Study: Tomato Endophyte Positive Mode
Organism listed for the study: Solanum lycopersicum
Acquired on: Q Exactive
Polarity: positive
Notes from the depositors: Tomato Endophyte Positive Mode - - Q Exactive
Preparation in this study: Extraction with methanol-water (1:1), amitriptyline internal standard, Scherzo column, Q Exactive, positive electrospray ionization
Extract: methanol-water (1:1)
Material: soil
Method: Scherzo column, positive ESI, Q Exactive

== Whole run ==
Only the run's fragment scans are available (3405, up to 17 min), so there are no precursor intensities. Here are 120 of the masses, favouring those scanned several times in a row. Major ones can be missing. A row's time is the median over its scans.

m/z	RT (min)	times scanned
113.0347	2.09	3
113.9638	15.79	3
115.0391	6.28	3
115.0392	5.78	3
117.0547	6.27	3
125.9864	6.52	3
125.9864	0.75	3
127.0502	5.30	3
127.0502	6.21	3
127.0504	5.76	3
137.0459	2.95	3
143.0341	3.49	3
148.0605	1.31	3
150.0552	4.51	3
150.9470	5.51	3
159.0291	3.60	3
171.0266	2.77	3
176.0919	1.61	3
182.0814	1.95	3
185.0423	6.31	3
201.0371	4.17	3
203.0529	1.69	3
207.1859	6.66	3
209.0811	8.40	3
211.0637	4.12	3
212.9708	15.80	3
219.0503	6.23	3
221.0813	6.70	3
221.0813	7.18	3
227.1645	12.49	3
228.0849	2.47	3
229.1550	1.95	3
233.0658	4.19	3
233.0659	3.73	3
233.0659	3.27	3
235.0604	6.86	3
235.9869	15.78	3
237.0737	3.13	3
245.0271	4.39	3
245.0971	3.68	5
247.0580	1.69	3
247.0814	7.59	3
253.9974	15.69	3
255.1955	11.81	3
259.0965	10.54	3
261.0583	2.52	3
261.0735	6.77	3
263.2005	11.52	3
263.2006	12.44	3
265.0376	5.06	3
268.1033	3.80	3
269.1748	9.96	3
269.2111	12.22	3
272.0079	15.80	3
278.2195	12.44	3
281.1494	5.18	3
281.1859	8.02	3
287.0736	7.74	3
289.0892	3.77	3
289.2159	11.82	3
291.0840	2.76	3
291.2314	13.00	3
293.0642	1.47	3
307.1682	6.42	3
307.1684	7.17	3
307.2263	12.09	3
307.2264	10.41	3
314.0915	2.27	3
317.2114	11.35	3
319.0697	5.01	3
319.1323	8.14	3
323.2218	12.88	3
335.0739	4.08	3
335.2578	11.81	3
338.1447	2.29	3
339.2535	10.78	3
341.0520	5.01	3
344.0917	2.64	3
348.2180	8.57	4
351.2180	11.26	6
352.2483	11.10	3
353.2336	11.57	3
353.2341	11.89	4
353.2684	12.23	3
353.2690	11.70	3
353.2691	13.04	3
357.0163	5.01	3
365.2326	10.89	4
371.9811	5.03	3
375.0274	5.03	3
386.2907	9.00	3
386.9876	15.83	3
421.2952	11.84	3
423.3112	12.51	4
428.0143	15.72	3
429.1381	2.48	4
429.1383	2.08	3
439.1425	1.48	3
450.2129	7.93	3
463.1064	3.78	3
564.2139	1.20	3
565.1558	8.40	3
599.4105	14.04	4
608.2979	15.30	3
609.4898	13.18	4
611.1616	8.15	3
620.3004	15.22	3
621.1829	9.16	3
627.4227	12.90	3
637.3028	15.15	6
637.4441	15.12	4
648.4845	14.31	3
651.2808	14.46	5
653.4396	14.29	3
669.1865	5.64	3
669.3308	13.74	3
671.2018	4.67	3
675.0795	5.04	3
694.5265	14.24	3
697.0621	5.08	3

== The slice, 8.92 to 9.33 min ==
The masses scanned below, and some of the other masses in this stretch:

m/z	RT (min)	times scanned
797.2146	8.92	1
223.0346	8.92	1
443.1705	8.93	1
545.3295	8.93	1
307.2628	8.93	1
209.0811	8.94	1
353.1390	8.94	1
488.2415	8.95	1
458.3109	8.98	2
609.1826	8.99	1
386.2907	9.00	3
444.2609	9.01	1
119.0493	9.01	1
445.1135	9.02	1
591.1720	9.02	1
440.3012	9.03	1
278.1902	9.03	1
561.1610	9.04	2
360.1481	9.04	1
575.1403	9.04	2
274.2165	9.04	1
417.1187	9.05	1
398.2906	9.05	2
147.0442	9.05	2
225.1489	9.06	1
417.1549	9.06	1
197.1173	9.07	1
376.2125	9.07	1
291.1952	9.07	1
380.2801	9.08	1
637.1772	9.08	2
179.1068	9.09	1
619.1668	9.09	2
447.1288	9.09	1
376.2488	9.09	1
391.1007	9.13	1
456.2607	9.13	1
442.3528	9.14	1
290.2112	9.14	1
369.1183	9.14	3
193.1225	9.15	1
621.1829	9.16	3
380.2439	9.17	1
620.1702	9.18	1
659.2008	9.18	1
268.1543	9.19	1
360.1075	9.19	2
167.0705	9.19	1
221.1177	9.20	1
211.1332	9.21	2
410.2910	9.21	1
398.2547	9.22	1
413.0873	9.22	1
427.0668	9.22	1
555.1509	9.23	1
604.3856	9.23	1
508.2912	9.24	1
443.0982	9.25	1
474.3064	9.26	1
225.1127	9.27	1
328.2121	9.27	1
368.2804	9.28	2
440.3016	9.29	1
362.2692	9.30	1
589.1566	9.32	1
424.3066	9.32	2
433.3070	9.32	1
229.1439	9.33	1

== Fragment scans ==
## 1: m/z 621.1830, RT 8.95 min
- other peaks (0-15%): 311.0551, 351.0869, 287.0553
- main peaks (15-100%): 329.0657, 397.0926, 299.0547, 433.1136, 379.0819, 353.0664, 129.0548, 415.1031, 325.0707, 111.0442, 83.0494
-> Assigned ions: 397.0926 C21H17O8+, 329.0657 C17H13O7+, 299.0547 C16H11O6+. Tentatively CC(=O)OC1C(OC2C(c3c(O)cc4oc(-c5ccc(O)cc5)cc(=O)c4c3O)OC(CO)C(O)C2O)OC(C)C(O)C1O or a related isomer (C29H32O15, [M+H]+). (p = 0.51)

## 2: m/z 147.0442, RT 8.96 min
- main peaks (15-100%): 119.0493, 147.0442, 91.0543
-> Ion formula C9H7O2+; adduct and structure open. (p = 1.00)

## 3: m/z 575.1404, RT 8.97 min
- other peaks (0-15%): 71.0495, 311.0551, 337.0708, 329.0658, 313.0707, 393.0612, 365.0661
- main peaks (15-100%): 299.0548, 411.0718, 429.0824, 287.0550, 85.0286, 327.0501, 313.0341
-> Ion C27H27O14+, likely [M+H]+ of C27H26O14; structure open. (p = 0.98) Class: Flavonoids.

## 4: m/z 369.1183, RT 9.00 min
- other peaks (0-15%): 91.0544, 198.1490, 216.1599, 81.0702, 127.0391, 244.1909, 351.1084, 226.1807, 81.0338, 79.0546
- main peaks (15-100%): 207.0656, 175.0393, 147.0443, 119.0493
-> Assigned ions: 207.0656 C11H11O4+, 175.0393 C10H7O3+, 147.0443 C9H7O2+, 119.0493 C8H7O+, 91.0544 C7H7+, 81.0702 C6H9+. Ion formula C17H21O9+; adduct and structure open. (p = 1.00) Class: Cinnamic acids and derivatives.

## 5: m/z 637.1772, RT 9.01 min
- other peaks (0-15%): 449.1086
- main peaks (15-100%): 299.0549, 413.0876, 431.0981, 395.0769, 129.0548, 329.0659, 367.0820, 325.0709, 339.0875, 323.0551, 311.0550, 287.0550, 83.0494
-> Ion C29H33O16+, likely [M+H]+ of C29H32O16; structure open. (p = 0.98)

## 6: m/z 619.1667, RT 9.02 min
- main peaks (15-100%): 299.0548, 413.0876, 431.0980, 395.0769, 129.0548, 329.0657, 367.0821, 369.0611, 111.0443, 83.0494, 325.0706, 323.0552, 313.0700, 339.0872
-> Comes out with scan 5, and the two masses fit one molecule, C29H32O16, as [M+H]+ there and [M+H-H2O]+ here. So this ion is probably C29H31O15+.
Structure candidates for C29H30O15 [M+H]+, most likely first: CC(=O)OC1C(O)C(C)OC(OC2C(=O)C(O)C(C)OC2c2c(O)cc3oc(-c4ccc(O)c(O)c4)cc(=O)c3c2O)C1O (in silico): 0.12; CC(=O)OC1C(C)OC(OC2C(=O)C(O)C(C)OC2c2c(O)cc3oc(-c4ccc(O)c(O)c4)cc(=O)c3c2O)C(O)C1O (in silico): 0.03; other: 0.85

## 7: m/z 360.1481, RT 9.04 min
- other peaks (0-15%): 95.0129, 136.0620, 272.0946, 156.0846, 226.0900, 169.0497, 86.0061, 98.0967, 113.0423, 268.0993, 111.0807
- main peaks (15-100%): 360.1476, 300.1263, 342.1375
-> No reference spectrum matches. Formula candidates: C16H26NO6S+ 0.56. The first would be C16H25NO6S as [M+H]+. Mass differences fit H2O to 342.1375, C2H4O2 to 300.1263. Fragments with one fitting formula: 111.0807 C7H11O+, 98.0967 C6H12N+, 95.0129 C5H3O2+.

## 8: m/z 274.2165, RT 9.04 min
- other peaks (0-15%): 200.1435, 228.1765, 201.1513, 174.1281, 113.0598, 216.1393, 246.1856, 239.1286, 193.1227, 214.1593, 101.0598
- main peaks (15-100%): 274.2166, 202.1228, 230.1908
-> Assigned ions: 230.1908 C16H24N+, 202.1228 C13H16NO+, 200.1435 C14H18N+. Ion formula C18H28NO+; adduct and structure open. (p = 0.95)

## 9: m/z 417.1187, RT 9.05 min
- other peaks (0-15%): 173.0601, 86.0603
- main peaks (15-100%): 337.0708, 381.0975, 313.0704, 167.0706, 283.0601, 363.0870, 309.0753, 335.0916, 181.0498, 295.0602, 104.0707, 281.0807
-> Fragments: 381.0975 C21H17O7+, 363.0870 C21H15O6+, 337.0708 C19H13O6+, 313.0704 C17H13O6+, 283.0601 C16H11O5+, 167.0706 C9H11O3+. Tentatively CC1OC(c2c(O)cc3oc(-c4ccc(O)cc4)cc(=O)c3c2O)C(O)C(O)C1O or a related isomer (C21H20O9, [M+H]+). (p = 0.52).
Structure candidates for C21H20O9 [M+H]+, most likely first: CC1OC(c2c(O)cc3oc(-c4ccc(O)cc4)cc(=O)c3c2O)C(O)C(O)C1O: 0.35; other: 0.65

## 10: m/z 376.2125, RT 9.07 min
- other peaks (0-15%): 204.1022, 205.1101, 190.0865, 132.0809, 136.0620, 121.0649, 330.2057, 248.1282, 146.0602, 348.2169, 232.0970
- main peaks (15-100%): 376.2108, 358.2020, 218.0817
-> Ion C21H30NO5+, likely [M+H]+ of C21H29NO5; structure open. (p = 0.75)

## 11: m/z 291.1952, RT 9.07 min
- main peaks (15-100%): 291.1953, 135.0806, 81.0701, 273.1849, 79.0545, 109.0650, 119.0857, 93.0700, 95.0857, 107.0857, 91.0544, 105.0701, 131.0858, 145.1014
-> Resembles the [M+H-H2O]+ spectrum of FA 18:3;O2 (m/z 293.2111); the precursor differs by -H2. That gives C18H27O3+. The link is tentative.

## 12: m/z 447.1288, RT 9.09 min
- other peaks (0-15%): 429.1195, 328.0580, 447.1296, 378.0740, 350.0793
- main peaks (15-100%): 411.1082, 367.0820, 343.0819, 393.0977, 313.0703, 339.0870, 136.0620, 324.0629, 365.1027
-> Ion formula C22H23O10+; adduct and structure open. (p = 1.00) Class: Flavonoids.

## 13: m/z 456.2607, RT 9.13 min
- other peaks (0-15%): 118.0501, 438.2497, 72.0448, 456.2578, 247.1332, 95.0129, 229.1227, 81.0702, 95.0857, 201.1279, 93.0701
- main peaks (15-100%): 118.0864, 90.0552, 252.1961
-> Tentative composition C23H38NO8+. (p = 0.77)

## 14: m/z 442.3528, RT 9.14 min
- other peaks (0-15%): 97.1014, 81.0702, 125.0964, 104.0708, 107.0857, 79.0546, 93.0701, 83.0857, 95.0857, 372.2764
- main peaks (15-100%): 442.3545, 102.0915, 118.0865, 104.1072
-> Ion formula C25H48NO5+; adduct and structure open. (p = 0.94)

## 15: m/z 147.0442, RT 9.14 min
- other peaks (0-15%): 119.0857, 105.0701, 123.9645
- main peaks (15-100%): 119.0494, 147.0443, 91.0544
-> Fragments: 119.0494 C8H7O+, 91.0544 C7H7+. Ion formula C9H7O2+; adduct and structure open. Possibly formed in the source. (p = 1.00)

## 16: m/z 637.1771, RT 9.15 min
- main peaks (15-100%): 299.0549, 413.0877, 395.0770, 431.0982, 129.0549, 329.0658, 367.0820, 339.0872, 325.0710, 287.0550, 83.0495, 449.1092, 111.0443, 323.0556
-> Ion C29H33O16+, likely [M+H]+ of C29H32O16; structure open. (p = 0.98)

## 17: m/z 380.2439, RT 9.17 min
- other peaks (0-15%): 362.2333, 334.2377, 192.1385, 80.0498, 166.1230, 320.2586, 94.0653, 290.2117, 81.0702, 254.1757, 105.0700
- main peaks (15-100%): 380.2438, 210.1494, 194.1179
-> Ion formula C21H34NO5+; adduct and structure open. (p = 0.99)

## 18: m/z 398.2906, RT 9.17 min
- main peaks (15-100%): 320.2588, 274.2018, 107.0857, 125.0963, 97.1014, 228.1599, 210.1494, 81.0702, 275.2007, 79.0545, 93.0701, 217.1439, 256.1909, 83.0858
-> Ion C22H40NO5+, likely [M+H]+ of C22H39NO5; structure open. (p = 0.82)

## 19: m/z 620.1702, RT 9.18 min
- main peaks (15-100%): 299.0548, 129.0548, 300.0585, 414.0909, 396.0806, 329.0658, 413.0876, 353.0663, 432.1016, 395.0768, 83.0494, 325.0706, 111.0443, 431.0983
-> Ion C29H31O15+, likely [M+H]+ of C29H30O15; structure open. (p = 0.88) Class: Flavonoids. The selected precursor is its M+1 isotope peak.

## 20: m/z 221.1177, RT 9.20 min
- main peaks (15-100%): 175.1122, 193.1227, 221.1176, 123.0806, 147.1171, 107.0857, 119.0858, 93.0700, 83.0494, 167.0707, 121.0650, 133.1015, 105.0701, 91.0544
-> Peaks explained: 193.1227 C12H17O2+, 175.1122 C12H15O+, 123.0806 C8H11O+. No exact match. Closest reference: 1,2-Dihydro-alpha-santonin, CC1=C2C3OC(=O)C(C)C3CCC2(C)CCC1=O ([M+H]+ 249.1485), shifted by -28.0313 (-C2H4). Formula C13H16O3, [M+H]+. Treat the relationship as a lead only.

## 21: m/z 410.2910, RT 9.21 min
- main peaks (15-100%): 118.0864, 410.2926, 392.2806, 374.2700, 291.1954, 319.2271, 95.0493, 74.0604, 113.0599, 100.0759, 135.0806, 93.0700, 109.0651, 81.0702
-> Tentative composition C23H40NO5+. A better scan would help confirm this. (p = 0.81)

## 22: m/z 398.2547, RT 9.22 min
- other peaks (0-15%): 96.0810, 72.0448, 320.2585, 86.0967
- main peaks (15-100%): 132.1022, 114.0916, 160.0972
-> Tentative composition C21H36NO6+. A better scan would help confirm this. (p = 0.72)

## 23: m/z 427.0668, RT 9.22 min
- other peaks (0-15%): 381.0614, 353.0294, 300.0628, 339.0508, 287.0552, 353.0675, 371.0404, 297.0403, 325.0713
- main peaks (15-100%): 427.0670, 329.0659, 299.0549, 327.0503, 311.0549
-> Ion formula C21H15O10+; adduct and structure open. (p = 1.00)

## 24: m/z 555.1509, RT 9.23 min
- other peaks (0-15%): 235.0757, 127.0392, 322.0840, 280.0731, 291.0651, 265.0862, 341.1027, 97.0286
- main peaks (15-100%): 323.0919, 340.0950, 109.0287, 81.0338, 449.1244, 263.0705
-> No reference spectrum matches. Formula candidates: C28H27O12+ 0.71. Fragments with one fitting formula: 127.0392 C6H7O3+, 109.0287 C6H5O2+, 97.0286 C5H5O2+, 81.0338 C5H5O+.

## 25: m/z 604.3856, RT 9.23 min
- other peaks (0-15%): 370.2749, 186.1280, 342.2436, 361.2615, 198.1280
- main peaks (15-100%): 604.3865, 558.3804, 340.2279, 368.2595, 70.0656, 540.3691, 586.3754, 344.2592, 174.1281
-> Tentative composition C34H54NO8+. (p = 0.63)

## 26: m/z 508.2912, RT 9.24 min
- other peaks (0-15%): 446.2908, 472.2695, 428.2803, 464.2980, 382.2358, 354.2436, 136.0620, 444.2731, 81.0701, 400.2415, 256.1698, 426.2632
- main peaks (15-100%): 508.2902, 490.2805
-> Peaks explained: 490.2805 C27H40NO7+, 446.2908 C26H40NO5+. Tentative composition C27H42NO8+. (p = 0.54)

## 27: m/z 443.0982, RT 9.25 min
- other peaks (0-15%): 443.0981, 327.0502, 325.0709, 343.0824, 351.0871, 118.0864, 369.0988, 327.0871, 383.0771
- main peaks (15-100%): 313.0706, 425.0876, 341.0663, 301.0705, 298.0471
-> Fragment formulas: 425.0876 C22H17O9+, 341.0663 C18H13O7+, 327.0502 C17H11O7+, 325.0709 C18H13O6+, 313.0706 C17H13O6+, 301.0705 C16H13O6+. Ion C22H19O10+, likely [M+H]+ of C22H18O10; structure open. (p = 0.96) Class: Flavonoids.

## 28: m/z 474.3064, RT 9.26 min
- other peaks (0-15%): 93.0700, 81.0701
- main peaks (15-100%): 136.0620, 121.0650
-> Fragment formulas: 136.0620 C5H6N5+, 121.0650 C8H9O+. Tentative composition C25H40N5O4+. (p = 0.54)

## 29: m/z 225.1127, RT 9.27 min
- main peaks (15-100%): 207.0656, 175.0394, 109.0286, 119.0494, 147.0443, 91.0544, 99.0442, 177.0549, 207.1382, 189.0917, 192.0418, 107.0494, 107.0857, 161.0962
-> Assigned product ions: 119.0494 C8H7O+, 109.0286 C6H5O2+. Ion C12H17O4+, likely [M+H]+ of C12H16O4; structure open. (p = 0.78)

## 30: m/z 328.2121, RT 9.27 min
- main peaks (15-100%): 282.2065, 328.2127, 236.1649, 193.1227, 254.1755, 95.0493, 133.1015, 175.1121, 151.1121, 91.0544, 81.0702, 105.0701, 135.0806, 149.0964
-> Ion formula C17H30NO5+; adduct and structure open. (p = 0.99)

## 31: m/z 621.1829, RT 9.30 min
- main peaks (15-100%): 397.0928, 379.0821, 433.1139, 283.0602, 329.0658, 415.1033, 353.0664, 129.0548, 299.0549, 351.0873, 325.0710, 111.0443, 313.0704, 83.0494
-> Assigned product ions: 433.1139 C21H21O10+, 397.0928 C21H17O8+, 379.0821 C21H15O7+. Tentatively CC(=O)OC1C(OC2C(c3c(O)cc4oc(-c5ccc(O)cc5)cc(=O)c4c3O)OC(CO)C(O)C2O)OC(C)C(O)C1O or a related isomer (C29H32O15, [M+H]+). (p = 0.50)

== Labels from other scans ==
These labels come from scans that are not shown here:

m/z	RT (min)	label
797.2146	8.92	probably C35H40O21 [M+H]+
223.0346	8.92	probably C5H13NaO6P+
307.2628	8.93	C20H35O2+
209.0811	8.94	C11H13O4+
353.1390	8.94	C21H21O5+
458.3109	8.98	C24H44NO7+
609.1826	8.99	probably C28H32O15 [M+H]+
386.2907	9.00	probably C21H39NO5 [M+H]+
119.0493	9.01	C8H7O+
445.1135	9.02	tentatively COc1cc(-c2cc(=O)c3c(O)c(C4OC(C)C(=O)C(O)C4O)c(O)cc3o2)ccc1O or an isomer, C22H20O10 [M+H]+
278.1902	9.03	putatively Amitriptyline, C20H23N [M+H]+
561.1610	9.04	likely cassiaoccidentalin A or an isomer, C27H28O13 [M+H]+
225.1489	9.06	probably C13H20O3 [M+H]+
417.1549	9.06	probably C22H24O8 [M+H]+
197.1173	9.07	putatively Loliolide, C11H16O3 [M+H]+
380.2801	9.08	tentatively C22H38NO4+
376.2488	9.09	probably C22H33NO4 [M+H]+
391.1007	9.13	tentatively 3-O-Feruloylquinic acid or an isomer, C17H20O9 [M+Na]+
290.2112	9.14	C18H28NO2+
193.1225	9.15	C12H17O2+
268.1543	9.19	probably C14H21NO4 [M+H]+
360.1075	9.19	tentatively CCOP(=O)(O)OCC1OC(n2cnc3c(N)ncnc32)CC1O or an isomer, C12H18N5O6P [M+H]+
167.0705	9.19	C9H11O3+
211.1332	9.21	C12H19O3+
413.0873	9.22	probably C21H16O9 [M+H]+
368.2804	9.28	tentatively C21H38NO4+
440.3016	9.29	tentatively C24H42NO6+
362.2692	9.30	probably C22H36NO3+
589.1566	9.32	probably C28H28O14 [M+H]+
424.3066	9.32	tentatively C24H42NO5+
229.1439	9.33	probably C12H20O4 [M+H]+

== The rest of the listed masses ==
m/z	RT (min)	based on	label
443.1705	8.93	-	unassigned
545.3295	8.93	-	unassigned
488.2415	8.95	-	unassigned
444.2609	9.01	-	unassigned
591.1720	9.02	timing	probably [M+H-H2O]+ of the molecule that gives 609.1826 (C28H32O15)
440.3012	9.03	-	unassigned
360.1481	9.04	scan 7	unassigned
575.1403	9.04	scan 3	probably C27H26O14 [M+H]+
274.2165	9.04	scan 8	C18H28NO+
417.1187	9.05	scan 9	tentatively CC1OC(c2c(O)cc3oc(-c4ccc(O)cc4)cc(=O)c3c2O)C(O)C(O)C1O or an isomer, C21H20O9 [M+H]+
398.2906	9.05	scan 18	probably C22H39NO5 [M+H]+
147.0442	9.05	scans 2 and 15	C9H7O2+
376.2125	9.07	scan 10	probably C21H29NO5 [M+H]+
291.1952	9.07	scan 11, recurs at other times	C18H27O3+ (perhaps background, or a peak's tail)
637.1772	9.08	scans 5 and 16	probably C29H32O16 [M+H]+
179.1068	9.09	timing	probably [M+H-H2O]+ of the molecule that gives 197.1173 (putatively Loliolide)
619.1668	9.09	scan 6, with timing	probably [M+H-H2O]+ of the molecule that gives 637.1772 (C29H32O16)
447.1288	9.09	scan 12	C22H23O10+
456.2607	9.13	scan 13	tentatively C23H38NO8+
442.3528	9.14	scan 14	C25H48NO5+
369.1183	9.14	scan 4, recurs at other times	C17H21O9+ (perhaps background, or a peak's tail)
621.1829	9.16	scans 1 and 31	tentatively CC(=O)OC1C(OC2C(c3c(O)cc4oc(-c5ccc(O)cc5)cc(=O)c4c3O)OC(CO)C(O)C2O)OC(C)C(O)C1O or an isomer, C29H32O15 [M+H]+
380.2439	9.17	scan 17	C21H34NO5+
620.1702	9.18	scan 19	perhaps an isotope peak of C29H31O15+
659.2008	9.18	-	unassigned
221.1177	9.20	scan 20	probably C13H16O3 [M+H]+
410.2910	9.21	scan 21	tentatively C23H40NO5+
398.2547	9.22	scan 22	tentatively C21H36NO6+
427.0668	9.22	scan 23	C21H15O10+
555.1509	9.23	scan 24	unassigned
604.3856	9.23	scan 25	tentatively C34H54NO8+
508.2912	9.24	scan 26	tentatively C27H42NO8+
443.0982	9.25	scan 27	probably C22H18O10 [M+H]+
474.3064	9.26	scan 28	tentatively C25H40N5O4+
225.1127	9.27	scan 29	probably C12H16O4 [M+H]+
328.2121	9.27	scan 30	C17H30NO5+
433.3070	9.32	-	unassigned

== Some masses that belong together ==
- At 8.99 min, 2 masses probably come from one molecule, C28H32O15: 609.1826 [M+H]+ and 591.1720 [M+H-H2O]+.
- At 9.07 min, 2 masses probably come from one molecule, putatively Loliolide (C11H16O3): 197.1173 [M+H]+ and 179.1068 [M+H-H2O]+.
- At 9.08 min, 2 masses probably come from one molecule, C29H32O16: 637.1772 [M+H]+ and 619.1668 [M+H-H2O]+.